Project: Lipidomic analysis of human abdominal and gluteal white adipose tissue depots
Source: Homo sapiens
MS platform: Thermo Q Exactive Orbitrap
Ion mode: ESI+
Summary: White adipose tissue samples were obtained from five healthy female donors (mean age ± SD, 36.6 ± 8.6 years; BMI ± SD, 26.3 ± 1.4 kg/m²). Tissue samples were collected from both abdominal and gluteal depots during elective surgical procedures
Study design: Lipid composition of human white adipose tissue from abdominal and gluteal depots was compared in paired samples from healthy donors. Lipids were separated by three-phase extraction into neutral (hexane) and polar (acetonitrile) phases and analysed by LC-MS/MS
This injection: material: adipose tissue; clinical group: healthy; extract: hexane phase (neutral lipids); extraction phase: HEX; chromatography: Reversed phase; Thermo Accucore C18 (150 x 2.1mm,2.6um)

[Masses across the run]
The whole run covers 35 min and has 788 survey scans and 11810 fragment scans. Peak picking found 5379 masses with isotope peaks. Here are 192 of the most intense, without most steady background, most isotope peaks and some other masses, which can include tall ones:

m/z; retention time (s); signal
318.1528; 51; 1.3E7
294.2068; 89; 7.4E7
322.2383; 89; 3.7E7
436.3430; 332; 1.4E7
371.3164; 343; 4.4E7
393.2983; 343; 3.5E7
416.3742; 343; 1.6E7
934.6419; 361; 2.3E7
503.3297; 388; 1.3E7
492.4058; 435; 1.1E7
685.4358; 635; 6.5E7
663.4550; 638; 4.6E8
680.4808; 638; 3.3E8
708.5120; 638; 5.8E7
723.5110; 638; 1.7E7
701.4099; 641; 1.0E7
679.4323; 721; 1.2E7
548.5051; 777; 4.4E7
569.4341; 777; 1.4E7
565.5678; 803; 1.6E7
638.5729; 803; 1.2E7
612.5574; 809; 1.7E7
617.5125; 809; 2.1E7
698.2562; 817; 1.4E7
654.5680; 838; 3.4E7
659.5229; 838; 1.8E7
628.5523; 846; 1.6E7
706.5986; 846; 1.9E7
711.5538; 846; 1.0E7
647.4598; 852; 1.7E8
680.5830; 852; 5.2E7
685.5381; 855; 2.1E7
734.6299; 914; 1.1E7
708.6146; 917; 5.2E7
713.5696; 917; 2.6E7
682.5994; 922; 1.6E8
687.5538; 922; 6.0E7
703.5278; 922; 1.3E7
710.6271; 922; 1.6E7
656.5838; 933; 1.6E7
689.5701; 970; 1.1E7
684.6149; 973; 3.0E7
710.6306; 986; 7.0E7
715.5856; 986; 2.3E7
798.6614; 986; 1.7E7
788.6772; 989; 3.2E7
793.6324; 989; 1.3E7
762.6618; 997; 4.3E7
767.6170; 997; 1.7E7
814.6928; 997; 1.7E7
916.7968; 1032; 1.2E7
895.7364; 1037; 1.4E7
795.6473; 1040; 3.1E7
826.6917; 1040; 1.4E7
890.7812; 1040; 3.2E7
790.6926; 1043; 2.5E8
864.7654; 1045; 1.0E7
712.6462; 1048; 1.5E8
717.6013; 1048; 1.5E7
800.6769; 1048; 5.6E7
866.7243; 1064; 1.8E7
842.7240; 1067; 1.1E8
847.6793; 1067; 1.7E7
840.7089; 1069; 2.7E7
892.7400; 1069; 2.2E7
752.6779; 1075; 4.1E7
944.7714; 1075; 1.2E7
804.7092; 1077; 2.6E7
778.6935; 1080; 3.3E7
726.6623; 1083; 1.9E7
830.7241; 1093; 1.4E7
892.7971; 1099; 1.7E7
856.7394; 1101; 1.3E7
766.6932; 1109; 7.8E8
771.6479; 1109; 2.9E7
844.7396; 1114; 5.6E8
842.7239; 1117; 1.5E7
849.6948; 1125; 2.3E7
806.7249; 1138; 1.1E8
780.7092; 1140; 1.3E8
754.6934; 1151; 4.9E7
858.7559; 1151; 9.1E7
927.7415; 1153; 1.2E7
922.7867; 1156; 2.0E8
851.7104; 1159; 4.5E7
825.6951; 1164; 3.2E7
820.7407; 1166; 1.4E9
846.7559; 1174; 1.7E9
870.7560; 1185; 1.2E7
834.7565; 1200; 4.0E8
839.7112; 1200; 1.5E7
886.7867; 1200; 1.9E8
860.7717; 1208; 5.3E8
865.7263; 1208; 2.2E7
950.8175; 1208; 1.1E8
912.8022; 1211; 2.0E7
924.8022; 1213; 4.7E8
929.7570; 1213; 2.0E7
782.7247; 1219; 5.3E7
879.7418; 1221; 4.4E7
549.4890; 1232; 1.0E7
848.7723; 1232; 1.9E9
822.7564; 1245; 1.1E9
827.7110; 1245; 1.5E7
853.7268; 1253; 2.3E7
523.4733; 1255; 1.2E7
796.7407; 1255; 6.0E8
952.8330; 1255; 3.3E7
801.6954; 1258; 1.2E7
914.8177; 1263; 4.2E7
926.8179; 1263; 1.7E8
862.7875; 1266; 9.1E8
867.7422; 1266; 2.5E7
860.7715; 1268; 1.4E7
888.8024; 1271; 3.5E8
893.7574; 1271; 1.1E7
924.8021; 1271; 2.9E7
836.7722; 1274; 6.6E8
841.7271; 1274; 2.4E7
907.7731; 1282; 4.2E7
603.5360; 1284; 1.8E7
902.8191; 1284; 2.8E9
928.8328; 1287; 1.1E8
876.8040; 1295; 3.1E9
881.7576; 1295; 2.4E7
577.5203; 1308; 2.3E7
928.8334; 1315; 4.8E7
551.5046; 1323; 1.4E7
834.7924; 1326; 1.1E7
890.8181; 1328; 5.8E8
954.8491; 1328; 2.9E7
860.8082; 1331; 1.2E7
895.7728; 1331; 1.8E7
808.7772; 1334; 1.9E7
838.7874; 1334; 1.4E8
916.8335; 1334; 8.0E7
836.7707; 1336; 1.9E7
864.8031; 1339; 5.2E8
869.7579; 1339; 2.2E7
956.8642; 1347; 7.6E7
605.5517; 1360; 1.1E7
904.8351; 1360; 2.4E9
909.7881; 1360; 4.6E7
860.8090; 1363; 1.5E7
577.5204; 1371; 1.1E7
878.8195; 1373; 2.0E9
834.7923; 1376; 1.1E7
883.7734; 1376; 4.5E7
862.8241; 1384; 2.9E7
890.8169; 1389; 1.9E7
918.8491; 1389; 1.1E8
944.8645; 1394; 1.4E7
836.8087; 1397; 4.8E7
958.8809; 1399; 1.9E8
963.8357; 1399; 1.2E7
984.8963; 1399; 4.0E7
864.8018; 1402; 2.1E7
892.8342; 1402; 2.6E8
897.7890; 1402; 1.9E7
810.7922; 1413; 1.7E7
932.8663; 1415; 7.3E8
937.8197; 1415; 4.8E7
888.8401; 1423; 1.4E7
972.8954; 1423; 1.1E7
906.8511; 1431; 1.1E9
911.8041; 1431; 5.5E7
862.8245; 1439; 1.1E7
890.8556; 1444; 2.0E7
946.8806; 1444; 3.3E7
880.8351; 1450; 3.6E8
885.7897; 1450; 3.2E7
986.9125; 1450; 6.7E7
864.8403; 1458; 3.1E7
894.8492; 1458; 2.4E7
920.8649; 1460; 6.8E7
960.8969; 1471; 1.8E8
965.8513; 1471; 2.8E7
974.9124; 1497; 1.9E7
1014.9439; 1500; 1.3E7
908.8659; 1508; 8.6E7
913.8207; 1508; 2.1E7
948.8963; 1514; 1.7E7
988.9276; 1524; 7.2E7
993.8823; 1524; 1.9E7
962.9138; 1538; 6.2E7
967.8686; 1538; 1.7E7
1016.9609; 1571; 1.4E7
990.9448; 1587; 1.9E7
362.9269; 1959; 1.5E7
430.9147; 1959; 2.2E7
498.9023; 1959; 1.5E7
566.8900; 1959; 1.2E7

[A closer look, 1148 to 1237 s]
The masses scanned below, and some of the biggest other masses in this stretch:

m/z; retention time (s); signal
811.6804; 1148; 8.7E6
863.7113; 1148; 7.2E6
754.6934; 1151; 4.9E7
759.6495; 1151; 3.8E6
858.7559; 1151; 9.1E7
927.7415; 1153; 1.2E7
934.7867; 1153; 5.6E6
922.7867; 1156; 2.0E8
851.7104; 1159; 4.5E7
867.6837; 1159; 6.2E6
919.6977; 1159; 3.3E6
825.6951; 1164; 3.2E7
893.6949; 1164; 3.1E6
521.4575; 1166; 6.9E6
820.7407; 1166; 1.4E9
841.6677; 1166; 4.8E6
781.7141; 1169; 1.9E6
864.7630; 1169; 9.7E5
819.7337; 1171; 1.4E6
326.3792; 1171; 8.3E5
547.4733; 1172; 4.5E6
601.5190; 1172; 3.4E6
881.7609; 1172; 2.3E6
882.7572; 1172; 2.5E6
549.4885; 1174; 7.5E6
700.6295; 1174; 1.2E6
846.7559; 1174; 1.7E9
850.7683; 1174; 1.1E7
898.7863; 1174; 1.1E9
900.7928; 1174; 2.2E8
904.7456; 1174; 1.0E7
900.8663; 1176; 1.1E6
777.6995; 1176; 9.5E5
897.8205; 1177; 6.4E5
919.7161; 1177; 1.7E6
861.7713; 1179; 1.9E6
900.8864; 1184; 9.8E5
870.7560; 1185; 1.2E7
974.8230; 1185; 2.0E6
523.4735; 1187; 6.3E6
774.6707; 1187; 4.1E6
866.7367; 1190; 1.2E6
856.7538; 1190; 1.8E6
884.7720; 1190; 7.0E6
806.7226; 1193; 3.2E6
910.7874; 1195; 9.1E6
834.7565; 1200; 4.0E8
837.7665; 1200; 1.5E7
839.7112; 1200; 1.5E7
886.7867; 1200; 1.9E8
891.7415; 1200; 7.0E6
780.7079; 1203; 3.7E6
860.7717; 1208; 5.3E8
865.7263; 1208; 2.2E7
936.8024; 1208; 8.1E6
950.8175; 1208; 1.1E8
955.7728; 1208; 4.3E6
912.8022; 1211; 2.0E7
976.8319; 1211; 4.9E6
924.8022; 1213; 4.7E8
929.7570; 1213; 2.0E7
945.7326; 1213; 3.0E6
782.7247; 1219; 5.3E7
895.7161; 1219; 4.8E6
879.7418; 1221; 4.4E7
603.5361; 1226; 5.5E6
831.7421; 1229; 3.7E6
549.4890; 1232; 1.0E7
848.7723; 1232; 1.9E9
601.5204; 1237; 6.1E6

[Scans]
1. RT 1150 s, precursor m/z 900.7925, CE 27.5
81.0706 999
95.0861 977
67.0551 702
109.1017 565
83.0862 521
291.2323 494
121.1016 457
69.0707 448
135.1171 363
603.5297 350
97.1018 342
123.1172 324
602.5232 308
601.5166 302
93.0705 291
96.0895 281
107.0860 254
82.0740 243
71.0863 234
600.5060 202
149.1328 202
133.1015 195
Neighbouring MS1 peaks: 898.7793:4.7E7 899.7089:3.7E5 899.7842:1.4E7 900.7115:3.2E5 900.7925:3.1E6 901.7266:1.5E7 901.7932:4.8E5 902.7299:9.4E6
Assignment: By mass alone: 149.1328 C11H17+, 133.1015 C10H13+, 109.1017 C8H13+, 107.0860 C8H11+, 97.1018 C7H13+, 95.0861 C7H11+, 93.0705 C7H9+, 83.0862 C6H11+, 81.0706 C6H9+, 71.0863 C5H11+, 69.0707 C5H9+, 67.0551 C5H7+.

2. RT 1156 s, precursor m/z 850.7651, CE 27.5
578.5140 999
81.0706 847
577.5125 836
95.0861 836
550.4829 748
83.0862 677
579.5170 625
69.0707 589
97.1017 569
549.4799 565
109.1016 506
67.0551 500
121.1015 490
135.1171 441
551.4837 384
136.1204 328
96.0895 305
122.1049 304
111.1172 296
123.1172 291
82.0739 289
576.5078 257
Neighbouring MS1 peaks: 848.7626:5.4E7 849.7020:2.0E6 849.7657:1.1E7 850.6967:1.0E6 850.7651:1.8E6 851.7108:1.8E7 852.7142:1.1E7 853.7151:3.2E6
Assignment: By mass alone: 111.1172 C8H15+, 109.1016 C8H13+, 97.1017 C7H13+, 95.0861 C7H11+, 83.0862 C6H11+, 81.0706 C6H9+, 69.0707 C5H9+, 67.0551 C5H7+.

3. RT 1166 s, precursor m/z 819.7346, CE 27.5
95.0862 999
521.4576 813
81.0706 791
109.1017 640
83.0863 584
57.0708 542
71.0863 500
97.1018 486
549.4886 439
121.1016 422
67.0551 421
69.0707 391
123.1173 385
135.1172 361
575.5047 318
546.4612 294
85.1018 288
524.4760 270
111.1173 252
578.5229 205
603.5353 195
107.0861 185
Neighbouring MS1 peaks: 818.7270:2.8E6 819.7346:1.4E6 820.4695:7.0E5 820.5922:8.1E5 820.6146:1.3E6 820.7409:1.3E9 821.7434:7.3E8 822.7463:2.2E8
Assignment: By mass alone: 111.1173 C8H15+, 109.1017 C8H13+, 107.0861 C8H11+, 97.1018 C7H13+, 95.0862 C7H11+, 85.1018 C6H13+, 83.0863 C6H11+, 81.0706 C6H9+, 71.0863 C5H11+, 69.0707 C5H9+, 67.0551 C5H7+.

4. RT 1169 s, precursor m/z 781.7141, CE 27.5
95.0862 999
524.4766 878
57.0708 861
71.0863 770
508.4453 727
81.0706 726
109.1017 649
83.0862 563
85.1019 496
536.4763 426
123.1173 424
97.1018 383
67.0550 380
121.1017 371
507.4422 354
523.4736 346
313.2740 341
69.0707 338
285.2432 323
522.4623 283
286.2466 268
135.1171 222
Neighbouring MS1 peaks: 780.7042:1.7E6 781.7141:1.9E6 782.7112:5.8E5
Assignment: Best ion formula, uncertain: C48H94NO6+.

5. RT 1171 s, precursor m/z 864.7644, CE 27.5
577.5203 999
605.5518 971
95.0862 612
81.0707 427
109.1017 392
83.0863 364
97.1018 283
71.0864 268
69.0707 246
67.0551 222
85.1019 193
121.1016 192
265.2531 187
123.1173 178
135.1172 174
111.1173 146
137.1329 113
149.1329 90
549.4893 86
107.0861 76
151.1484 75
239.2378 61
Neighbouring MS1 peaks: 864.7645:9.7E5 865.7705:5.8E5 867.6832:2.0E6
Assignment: By mass alone: 151.1484 C11H19+, 149.1329 C11H17+, 137.1329 C10H17+, 111.1173 C8H15+, 109.1017 C8H13+, 107.0861 C8H11+, 97.1018 C7H13+, 95.0862 C7H11+, 85.1019 C6H13+, 83.0863 C6H11+, 81.0707 C6H9+, 71.0864 C5H11+, 69.0707 C5H9+, 67.0551 C5H7+.

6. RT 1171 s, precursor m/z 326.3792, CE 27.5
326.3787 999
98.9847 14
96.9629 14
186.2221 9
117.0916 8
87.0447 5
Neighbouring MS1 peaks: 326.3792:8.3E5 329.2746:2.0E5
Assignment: Best ion formula, uncertain: C22H48N+.

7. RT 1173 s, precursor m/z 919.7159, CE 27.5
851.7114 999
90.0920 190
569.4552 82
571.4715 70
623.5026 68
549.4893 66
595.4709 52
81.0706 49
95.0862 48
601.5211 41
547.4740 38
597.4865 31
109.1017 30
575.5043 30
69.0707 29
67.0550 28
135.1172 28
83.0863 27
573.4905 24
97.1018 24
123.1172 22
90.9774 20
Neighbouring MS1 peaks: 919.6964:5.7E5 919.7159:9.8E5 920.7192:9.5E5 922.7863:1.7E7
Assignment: The ion is C57H100KO6+. Another ion of the same compound would help confirm this.

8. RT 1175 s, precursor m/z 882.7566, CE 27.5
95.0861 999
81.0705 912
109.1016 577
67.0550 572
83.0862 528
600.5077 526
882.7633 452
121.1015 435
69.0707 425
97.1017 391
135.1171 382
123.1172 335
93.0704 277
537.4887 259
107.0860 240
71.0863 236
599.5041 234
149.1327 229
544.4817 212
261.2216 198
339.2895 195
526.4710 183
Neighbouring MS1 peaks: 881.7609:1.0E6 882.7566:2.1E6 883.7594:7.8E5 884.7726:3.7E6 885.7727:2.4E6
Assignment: C56H100NO6+; most likely C56H96O6 as [M+NH4]+. No structure assigned. Confidence 0.83.
Peak formulas, by exact mass:
  m/z 67.0550 C5H7+
  m/z 69.0707 C5H9+
  m/z 71.0863 C5H11+
  m/z 81.0705 C6H9+
  m/z 83.0862 C6H11+
  m/z 93.0704 C7H9+
  m/z 95.0861 C7H11+
  m/z 97.1017 C7H13+
  m/z 107.0860 C8H11+
  m/z 109.1016 C8H13+
  m/z 149.1327 C11H17+
  m/z 537.4887 C34H65O4+
  m/z 882.7633 precursor

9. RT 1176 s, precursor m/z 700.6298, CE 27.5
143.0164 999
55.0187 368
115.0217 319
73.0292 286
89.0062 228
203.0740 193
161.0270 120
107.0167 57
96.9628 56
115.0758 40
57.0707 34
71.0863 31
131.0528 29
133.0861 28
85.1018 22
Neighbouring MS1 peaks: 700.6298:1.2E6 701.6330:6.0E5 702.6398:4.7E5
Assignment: By mass alone: 73.0292 C3H5O2+, 55.0187 C3H3O+.

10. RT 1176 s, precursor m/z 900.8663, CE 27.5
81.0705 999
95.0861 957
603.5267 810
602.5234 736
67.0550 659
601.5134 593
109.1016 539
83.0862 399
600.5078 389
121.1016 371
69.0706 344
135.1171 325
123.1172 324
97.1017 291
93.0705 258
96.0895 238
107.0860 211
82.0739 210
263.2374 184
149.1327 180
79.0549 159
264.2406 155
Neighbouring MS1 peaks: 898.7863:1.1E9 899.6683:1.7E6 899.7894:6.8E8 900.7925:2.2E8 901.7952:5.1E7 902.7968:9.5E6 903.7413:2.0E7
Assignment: By mass alone: 149.1327 C11H17+, 109.1016 C8H13+, 107.0860 C8H11+, 97.1017 C7H13+, 95.0861 C7H11+, 93.0705 C7H9+, 83.0862 C6H11+, 81.0705 C6H9+, 79.0549 C6H7+, 69.0706 C5H9+, 67.0550 C5H7+. The spectrum may be mixed.

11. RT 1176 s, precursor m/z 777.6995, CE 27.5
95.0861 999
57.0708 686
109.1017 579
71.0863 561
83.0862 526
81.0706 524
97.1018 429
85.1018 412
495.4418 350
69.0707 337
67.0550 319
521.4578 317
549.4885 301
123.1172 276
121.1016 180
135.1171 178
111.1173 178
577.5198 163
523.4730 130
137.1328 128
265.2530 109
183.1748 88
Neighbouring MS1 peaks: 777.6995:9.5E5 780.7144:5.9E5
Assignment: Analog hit: TG 50:1 | [M+H]+ | delta -56.0626 | -C4H8. That gives C49H92O6 ([M+H]+). Suggests C4H8 fewer (shorter chain). The scaffold is a hypothesis.
Peak formulas, by exact mass:
  m/z 57.0708 C4H9+
  m/z 67.0550 C5H7+
  m/z 69.0707 C5H9+
  m/z 71.0863 C5H11+
  m/z 81.0706 C6H9+
  m/z 83.0862 C6H11+
  m/z 85.1018 C6H13+
  m/z 95.0861 C7H11+
  m/z 97.1018 C7H13+
  m/z 109.1017 C8H13+
  m/z 111.1173 C8H15+
  m/z 137.1328 C10H17+
  m/z 183.1748 C12H23O+
  m/z 495.4418 C31H59O4+
  m/z 521.4578 C33H61O4+

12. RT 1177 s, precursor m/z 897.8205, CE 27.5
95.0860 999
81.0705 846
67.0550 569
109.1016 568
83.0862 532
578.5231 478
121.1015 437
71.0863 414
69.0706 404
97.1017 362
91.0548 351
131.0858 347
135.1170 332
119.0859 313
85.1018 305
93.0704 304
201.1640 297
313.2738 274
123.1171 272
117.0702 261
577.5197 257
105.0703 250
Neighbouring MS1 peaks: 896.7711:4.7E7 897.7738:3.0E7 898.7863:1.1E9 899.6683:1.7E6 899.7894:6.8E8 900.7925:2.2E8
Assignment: By mass alone: 131.0858 C10H11+, 119.0859 C9H11+, 117.0702 C9H9+, 109.1016 C8H13+, 105.0703 C8H9+, 97.1017 C7H13+, 95.0860 C7H11+, 93.0704 C7H9+, 91.0548 C7H7+, 85.1018 C6H13+, 83.0862 C6H11+, 81.0705 C6H9+, 71.0863 C5H11+, 69.0706 C5H9+, 67.0550 C5H7+. Commonly read as 91.0548 (benzyl or tropylium), though other structures fit. The spectrum may be mixed.

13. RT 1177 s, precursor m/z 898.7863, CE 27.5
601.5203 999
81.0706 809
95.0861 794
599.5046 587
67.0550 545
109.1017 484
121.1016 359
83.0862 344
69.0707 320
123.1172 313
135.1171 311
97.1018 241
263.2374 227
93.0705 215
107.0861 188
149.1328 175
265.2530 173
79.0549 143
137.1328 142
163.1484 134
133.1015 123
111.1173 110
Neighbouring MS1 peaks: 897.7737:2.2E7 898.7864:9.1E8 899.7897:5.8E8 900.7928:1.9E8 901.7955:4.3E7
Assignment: Elutes with scan 7, and the two masses fit one molecule, C57H100O6, as [M+K]+ there and [M+NH4]+ here. triacylglycerol; TG 54:5; C57H100O6; [M+NH4]+. Sum composition; the individual chains are not resolved.
Peak formulas, by exact mass:
  m/z 67.0550 C5H7+
  m/z 69.0707 C5H9+
  m/z 79.0549 C6H7+
  m/z 81.0706 C6H9+
  m/z 83.0862 C6H11+
  m/z 93.0705 C7H9+
  m/z 95.0861 C7H11+
  m/z 97.1018 C7H13+
  m/z 107.0861 C8H11+
  m/z 109.1017 C8H13+
  m/z 111.1173 C8H15+
  m/z 133.1015 C10H13+
  m/z 137.1328 C10H17+
  m/z 149.1328 C11H17+
  m/z 163.1484 C12H19+
  m/z 263.2374 C18H31O+
  m/z 265.2530 C18H33O+
  m/z 599.5046 C39H67O4+
  m/z 601.5203 C39H69O4+

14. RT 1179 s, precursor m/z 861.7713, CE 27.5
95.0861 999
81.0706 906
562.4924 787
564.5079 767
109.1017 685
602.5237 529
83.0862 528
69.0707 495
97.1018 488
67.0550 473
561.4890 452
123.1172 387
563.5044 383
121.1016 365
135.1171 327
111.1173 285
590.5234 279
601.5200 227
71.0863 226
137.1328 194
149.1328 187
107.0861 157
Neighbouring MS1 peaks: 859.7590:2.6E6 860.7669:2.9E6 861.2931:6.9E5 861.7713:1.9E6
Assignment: Best ion formula, uncertain: C54H102NO6+.

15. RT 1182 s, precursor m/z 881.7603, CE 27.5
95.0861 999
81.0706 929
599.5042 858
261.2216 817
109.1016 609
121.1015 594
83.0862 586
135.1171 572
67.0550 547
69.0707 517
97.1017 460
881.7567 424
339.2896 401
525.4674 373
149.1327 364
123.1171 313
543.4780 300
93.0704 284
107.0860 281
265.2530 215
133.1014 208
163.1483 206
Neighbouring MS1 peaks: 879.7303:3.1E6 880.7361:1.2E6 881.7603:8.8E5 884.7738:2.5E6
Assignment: Appears at about the same time as scan 13, and the two masses fit one molecule, C57H100O6, as [M+NH4]+ there and [M+H]+ here. That would make the ion C57H101O6+.
Peak formulas, by exact mass:
  m/z 67.0550 C5H7+
  m/z 69.0707 C5H9+
  m/z 81.0706 C6H9+
  m/z 83.0862 C6H11+
  m/z 93.0704 C7H9+
  m/z 95.0861 C7H11+
  m/z 97.1017 C7H13+
  m/z 107.0860 C8H11+
  m/z 109.1016 C8H13+
  m/z 133.1014 C10H13+
  m/z 149.1327 C11H17+
  m/z 163.1483 C12H19+
  m/z 525.4674 C36H61O2+
  m/z 543.4780 C36H63O3+
  m/z 881.7567 precursor

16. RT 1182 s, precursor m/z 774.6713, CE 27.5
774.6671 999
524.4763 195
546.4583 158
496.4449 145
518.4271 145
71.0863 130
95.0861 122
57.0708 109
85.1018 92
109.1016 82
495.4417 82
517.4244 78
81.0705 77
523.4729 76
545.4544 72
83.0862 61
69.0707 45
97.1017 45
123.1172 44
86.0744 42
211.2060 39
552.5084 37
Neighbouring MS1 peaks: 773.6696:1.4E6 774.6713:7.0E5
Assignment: Best ion formula, uncertain: C47H90NaO6+. The selected precursor is its M+1 isotope peak. Confidence 0.54.

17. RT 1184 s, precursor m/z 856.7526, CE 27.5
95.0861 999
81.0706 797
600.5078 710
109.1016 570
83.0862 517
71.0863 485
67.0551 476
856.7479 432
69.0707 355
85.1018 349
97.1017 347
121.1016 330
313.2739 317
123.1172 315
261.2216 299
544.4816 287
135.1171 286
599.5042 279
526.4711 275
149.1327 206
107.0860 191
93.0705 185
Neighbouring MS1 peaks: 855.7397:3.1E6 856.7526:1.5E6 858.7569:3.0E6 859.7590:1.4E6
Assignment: Best ion formula, uncertain: C55H99O6+.

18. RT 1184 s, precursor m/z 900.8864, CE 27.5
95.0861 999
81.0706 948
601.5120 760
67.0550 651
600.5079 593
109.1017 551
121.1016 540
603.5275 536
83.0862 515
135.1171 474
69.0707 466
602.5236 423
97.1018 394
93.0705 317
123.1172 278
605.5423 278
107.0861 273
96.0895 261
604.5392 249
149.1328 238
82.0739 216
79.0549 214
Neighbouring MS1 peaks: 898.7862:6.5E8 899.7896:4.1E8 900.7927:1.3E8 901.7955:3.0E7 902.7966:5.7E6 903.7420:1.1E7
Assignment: By mass alone: 149.1328 C11H17+, 109.1017 C8H13+, 107.0861 C8H11+, 97.1018 C7H13+, 95.0861 C7H11+, 93.0705 C7H9+, 83.0862 C6H11+, 81.0706 C6H9+, 79.0549 C6H7+, 69.0707 C5H9+, 67.0550 C5H7+. The spectrum may be mixed.

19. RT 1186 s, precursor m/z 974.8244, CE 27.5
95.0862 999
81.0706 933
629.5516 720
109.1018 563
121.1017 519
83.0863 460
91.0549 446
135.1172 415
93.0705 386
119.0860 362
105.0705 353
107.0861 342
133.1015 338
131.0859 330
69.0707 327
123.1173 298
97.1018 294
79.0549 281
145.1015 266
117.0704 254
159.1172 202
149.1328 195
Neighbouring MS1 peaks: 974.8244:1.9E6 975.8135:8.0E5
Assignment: Best ion formula, uncertain: C63H108NO6+.
Peak formulas, by exact mass:
  m/z 69.0707 C5H9+
  m/z 79.0549 C6H7+
  m/z 81.0706 C6H9+
  m/z 83.0863 C6H11+
  m/z 91.0549 C7H7+
  m/z 93.0705 C7H9+
  m/z 95.0862 C7H11+
  m/z 97.1018 C7H13+
  m/z 105.0705 C8H9+
  m/z 107.0861 C8H11+
  m/z 109.1018 C8H13+
  m/z 117.0704 C9H9+
  m/z 119.0860 C9H11+
  m/z 131.0859 C10H11+
  m/z 133.1015 C10H13+
  m/z 145.1015 C11H13+
  m/z 149.1328 C11H17+
  m/z 159.1172 C12H15+
  m/z 629.5516 C41H73O4+

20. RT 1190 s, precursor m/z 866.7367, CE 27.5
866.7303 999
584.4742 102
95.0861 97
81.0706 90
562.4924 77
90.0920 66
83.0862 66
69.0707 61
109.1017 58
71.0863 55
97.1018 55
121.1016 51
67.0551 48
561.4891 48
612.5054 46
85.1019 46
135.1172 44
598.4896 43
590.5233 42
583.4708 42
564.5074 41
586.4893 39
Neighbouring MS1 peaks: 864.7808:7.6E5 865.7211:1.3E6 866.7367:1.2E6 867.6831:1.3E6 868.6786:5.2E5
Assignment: By mass alone: 109.1017 C8H13+, 97.1018 C7H13+, 95.0861 C7H11+, 90.0920 C4H12NO+, 85.1019 C6H13+, 83.0862 C6H11+, 81.0706 C6H9+, 71.0863 C5H11+, 69.0707 C5H9+, 67.0551 C5H7+.

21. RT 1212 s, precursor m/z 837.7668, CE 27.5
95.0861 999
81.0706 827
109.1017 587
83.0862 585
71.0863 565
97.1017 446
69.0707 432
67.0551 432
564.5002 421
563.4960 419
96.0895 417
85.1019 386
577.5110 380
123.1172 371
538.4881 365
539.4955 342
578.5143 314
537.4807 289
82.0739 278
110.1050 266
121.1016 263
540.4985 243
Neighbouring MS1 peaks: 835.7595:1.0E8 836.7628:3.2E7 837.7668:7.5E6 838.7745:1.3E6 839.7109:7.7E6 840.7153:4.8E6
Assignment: The ion is C51H101N2O6+. Another ion of the same compound would help confirm this. Confidence 0.96.
Peak formulas, by exact mass:
  m/z 67.0551 C5H7+
  m/z 69.0707 C5H9+
  m/z 71.0863 C5H11+
  m/z 81.0706 C6H9+
  m/z 83.0862 C6H11+
  m/z 85.1019 C6H13+
  m/z 95.0861 C7H11+
  m/z 97.1017 C7H13+
  m/z 109.1017 C8H13+
  m/z 564.5002 C35H66NO4+
  m/z 577.5110 C36H67NO4+•

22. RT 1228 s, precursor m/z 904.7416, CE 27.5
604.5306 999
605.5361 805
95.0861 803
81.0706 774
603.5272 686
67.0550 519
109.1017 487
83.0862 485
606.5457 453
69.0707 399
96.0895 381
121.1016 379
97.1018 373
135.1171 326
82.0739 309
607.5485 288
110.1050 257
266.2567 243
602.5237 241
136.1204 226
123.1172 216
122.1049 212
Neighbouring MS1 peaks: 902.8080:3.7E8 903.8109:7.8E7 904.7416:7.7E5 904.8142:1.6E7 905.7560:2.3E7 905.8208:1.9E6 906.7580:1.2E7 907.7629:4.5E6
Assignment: By mass alone: 109.1017 C8H13+, 97.1018 C7H13+, 95.0861 C7H11+, 83.0862 C6H11+, 81.0706 C6H9+, 69.0707 C5H9+, 67.0550 C5H7+. The spectrum may be mixed.

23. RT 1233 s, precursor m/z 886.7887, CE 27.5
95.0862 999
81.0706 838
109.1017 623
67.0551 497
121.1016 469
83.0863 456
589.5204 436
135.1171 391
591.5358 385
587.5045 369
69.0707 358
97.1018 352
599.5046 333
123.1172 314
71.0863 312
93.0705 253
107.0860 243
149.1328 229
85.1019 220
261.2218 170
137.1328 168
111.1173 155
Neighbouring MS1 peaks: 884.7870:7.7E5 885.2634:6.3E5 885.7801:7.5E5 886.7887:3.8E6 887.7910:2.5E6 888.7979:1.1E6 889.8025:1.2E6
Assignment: [M+NH4]+ of TG 53:4, C56H100O6 (rule-based lipid annotation).
Peak formulas, by exact mass:
  m/z 67.0551 C5H7+
  m/z 69.0707 C5H9+
  m/z 71.0863 C5H11+
  m/z 81.0706 C6H9+
  m/z 83.0863 C6H11+
  m/z 85.1019 C6H13+
  m/z 93.0705 C7H9+
  m/z 95.0862 C7H11+
  m/z 97.1018 C7H13+
  m/z 107.0860 C8H11+
  m/z 109.1017 C8H13+
  m/z 111.1173 C8H15+
  m/z 137.1328 C10H17+
  m/z 149.1328 C11H17+
  m/z 261.2218 C18H29O+
  m/z 587.5045 C38H67O4+
  m/z 589.5204 C38H69O4+
  m/z 591.5358 C38H71O4+
  m/z 599.5046 C39H67O4+

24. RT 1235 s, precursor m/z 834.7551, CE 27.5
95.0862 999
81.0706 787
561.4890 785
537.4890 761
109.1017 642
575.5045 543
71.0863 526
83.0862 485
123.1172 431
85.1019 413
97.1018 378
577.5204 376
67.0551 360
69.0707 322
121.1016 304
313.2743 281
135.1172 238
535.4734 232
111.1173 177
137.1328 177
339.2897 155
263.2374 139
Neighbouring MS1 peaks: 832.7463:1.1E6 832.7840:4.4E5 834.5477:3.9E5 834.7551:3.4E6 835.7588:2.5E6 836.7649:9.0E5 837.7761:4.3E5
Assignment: Lipid: TG 49:2 (C52H96O6, [M+NH4]+). Only the total of carbons and double bonds is known.
Peak formulas, by exact mass:
  m/z 67.0551 C5H7+
  m/z 69.0707 C5H9+
  m/z 71.0863 C5H11+
  m/z 81.0706 C6H9+
  m/z 83.0862 C6H11+
  m/z 85.1019 C6H13+
  m/z 95.0862 C7H11+
  m/z 97.1018 C7H13+
  m/z 109.1017 C8H13+
  m/z 111.1173 C8H15+
  m/z 137.1328 C10H17+
  m/z 263.2374 C18H31O+
  m/z 313.2743 C19H37O3+
  m/z 535.4734 C34H63O4+
  m/z 537.4890 C34H65O4+
  m/z 561.4890 C36H65O4+
  m/z 575.5045 C37H67O4+
  m/z 577.5204 C37H69O4+

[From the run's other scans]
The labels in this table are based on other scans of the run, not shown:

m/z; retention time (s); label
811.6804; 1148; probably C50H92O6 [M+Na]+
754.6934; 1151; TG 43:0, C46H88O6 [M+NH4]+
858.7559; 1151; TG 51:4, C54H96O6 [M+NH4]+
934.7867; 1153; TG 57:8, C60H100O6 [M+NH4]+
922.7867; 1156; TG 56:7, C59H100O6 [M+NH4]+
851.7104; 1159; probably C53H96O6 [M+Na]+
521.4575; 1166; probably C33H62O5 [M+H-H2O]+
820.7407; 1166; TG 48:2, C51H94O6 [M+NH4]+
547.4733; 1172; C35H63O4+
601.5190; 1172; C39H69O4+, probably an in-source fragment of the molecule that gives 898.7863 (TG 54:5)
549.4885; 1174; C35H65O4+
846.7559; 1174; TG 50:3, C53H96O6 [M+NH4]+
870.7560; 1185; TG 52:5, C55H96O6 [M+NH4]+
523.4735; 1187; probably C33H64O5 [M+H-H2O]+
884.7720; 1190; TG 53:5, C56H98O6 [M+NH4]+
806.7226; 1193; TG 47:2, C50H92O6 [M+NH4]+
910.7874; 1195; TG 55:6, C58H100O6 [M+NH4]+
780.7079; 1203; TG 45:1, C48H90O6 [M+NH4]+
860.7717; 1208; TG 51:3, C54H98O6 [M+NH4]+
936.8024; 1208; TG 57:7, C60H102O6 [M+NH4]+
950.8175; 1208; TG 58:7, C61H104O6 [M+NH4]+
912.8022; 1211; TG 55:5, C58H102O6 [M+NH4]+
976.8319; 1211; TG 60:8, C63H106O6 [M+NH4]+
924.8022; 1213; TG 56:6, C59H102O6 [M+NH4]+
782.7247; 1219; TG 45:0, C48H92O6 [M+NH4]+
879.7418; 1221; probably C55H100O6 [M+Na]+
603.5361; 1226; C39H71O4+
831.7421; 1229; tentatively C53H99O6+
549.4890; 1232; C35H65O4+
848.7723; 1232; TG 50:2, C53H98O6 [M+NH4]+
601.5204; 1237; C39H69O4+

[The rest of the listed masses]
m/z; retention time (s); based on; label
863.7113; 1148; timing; probably [M+Na]+ of the molecule that gives 858.7559 (TG 51:4)
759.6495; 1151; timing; probably [M+Na]+ of the molecule that gives 754.6934 (TG 43:0)
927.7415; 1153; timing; probably [M+Na]+ of the molecule that gives 922.7867 (TG 56:7)
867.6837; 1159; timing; probably [M+K]+ of the molecule that gives 851.7104 (C53H96O6)
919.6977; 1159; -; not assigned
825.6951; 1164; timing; probably [M+Na]+ of the molecule that gives 820.7407 (TG 48:2)
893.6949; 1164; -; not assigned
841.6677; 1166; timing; probably [M+K]+ of the molecule that gives 820.7407 (TG 48:2)
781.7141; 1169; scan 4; perhaps an isotope peak of C48H94NO6+
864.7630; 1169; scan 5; not assigned
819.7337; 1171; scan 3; not assigned
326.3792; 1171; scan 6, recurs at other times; tentatively C22H48N+ (perhaps background, or a peak's tail)
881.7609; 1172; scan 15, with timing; probably [M+H]+ of the molecule that gives 898.7863 (TG 54:5)
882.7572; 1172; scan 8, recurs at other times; probably C56H96O6 [M+NH4]+ (perhaps background, or a peak's tail)
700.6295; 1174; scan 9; not assigned
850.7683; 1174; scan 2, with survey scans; probably an isotope peak of 846.7559
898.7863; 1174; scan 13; TG 54:5, C57H100O6 [M+NH4]+
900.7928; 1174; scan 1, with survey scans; probably an isotope peak of 898.7863
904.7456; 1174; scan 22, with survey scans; probably an isotope peak of 903.7421
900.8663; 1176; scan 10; not assigned
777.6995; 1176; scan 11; probably C49H92O6 [M+H]+
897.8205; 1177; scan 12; not assigned
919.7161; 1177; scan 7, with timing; probably [M+K]+ of the molecule that gives 898.7863 (TG 54:5)
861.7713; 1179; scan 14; perhaps an isotope peak of C54H102NO6+
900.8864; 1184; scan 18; not assigned
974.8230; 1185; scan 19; tentatively C63H108NO6+
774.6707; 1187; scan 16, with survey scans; probably an isotope peak of 773.6657
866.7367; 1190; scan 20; not assigned
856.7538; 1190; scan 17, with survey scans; probably an isotope peak of 855.7465
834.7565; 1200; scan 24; TG 49:2, C52H96O6 [M+NH4]+
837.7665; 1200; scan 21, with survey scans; probably an isotope peak of 834.7565, and not the ion that its scan alone suggests
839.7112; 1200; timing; probably [M+Na]+ of the molecule that gives 834.7565 (TG 49:2)
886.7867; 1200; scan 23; TG 53:4, C56H100O6 [M+NH4]+
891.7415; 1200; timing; probably [M+Na]+ of the molecule that gives 886.7867 (TG 53:4)
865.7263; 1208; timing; probably [M+Na]+ of the molecule that gives 860.7717 (TG 51:3)
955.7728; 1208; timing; probably [M+Na]+ of the molecule that gives 950.8175 (TG 58:7)
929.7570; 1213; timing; probably [M+Na]+ of the molecule that gives 924.8022 (TG 56:6)
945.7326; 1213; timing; probably [M+K]+ of the molecule that gives 924.8022 (TG 56:6)
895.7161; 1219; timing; probably [M+K]+ of the molecule that gives 879.7418 (C55H100O6)

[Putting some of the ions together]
- At 1151 s, 2 masses probably come from one molecule, TG 51:4 (C54H96O6): 858.7559 [M+NH4]+ and 863.7113 [M+Na]+.
- At 1151 s, 2 masses probably come from one molecule, TG 43:0 (C46H88O6): 754.6934 [M+NH4]+ and 759.6495 [M+Na]+.
- At 1156 s, 2 masses probably come from one molecule, TG 56:7 (C59H100O6): 922.7867 [M+NH4]+ and 927.7415 [M+Na]+.
- At 1159 s, 2 masses probably come from one molecule, C53H96O6: 851.7104 [M+Na]+ and 867.6837 [M+K]+.
- At 1166 s, 3 masses probably come from one molecule, TG 48:2 (C51H94O6): 820.7407 [M+NH4]+, 825.6951 [M+Na]+ and 841.6677 [M+K]+.
- At 1174 s, 4 masses probably come from one molecule, TG 54:5 (C57H100O6): 898.7863 [M+NH4]+, 881.7609 [M+H]+, 919.7161 [M+K]+ and 601.5190 fragment.
- At 1200 s, 2 masses probably come from one molecule, TG 49:2 (C52H96O6): 834.7565 [M+NH4]+ and 839.7112 [M+Na]+.
- At 1200 s, 2 masses probably come from one molecule, TG 53:4 (C56H100O6): 886.7867 [M+NH4]+ and 891.7415 [M+Na]+.
- At 1208 s, 2 masses probably come from one molecule, TG 51:3 (C54H98O6): 860.7717 [M+NH4]+ and 865.7263 [M+Na]+.
- At 1208 s, 2 masses probably come from one molecule, TG 58:7 (C61H104O6): 950.8175 [M+NH4]+ and 955.7728 [M+Na]+.
- At 1213 s, 3 masses probably come from one molecule, TG 56:6 (C59H102O6): 924.8022 [M+NH4]+, 929.7570 [M+Na]+ and 945.7326 [M+K]+.
- At 1221 s, 2 masses probably come from one molecule, C55H100O6: 879.7418 [M+Na]+ and 895.7161 [M+K]+.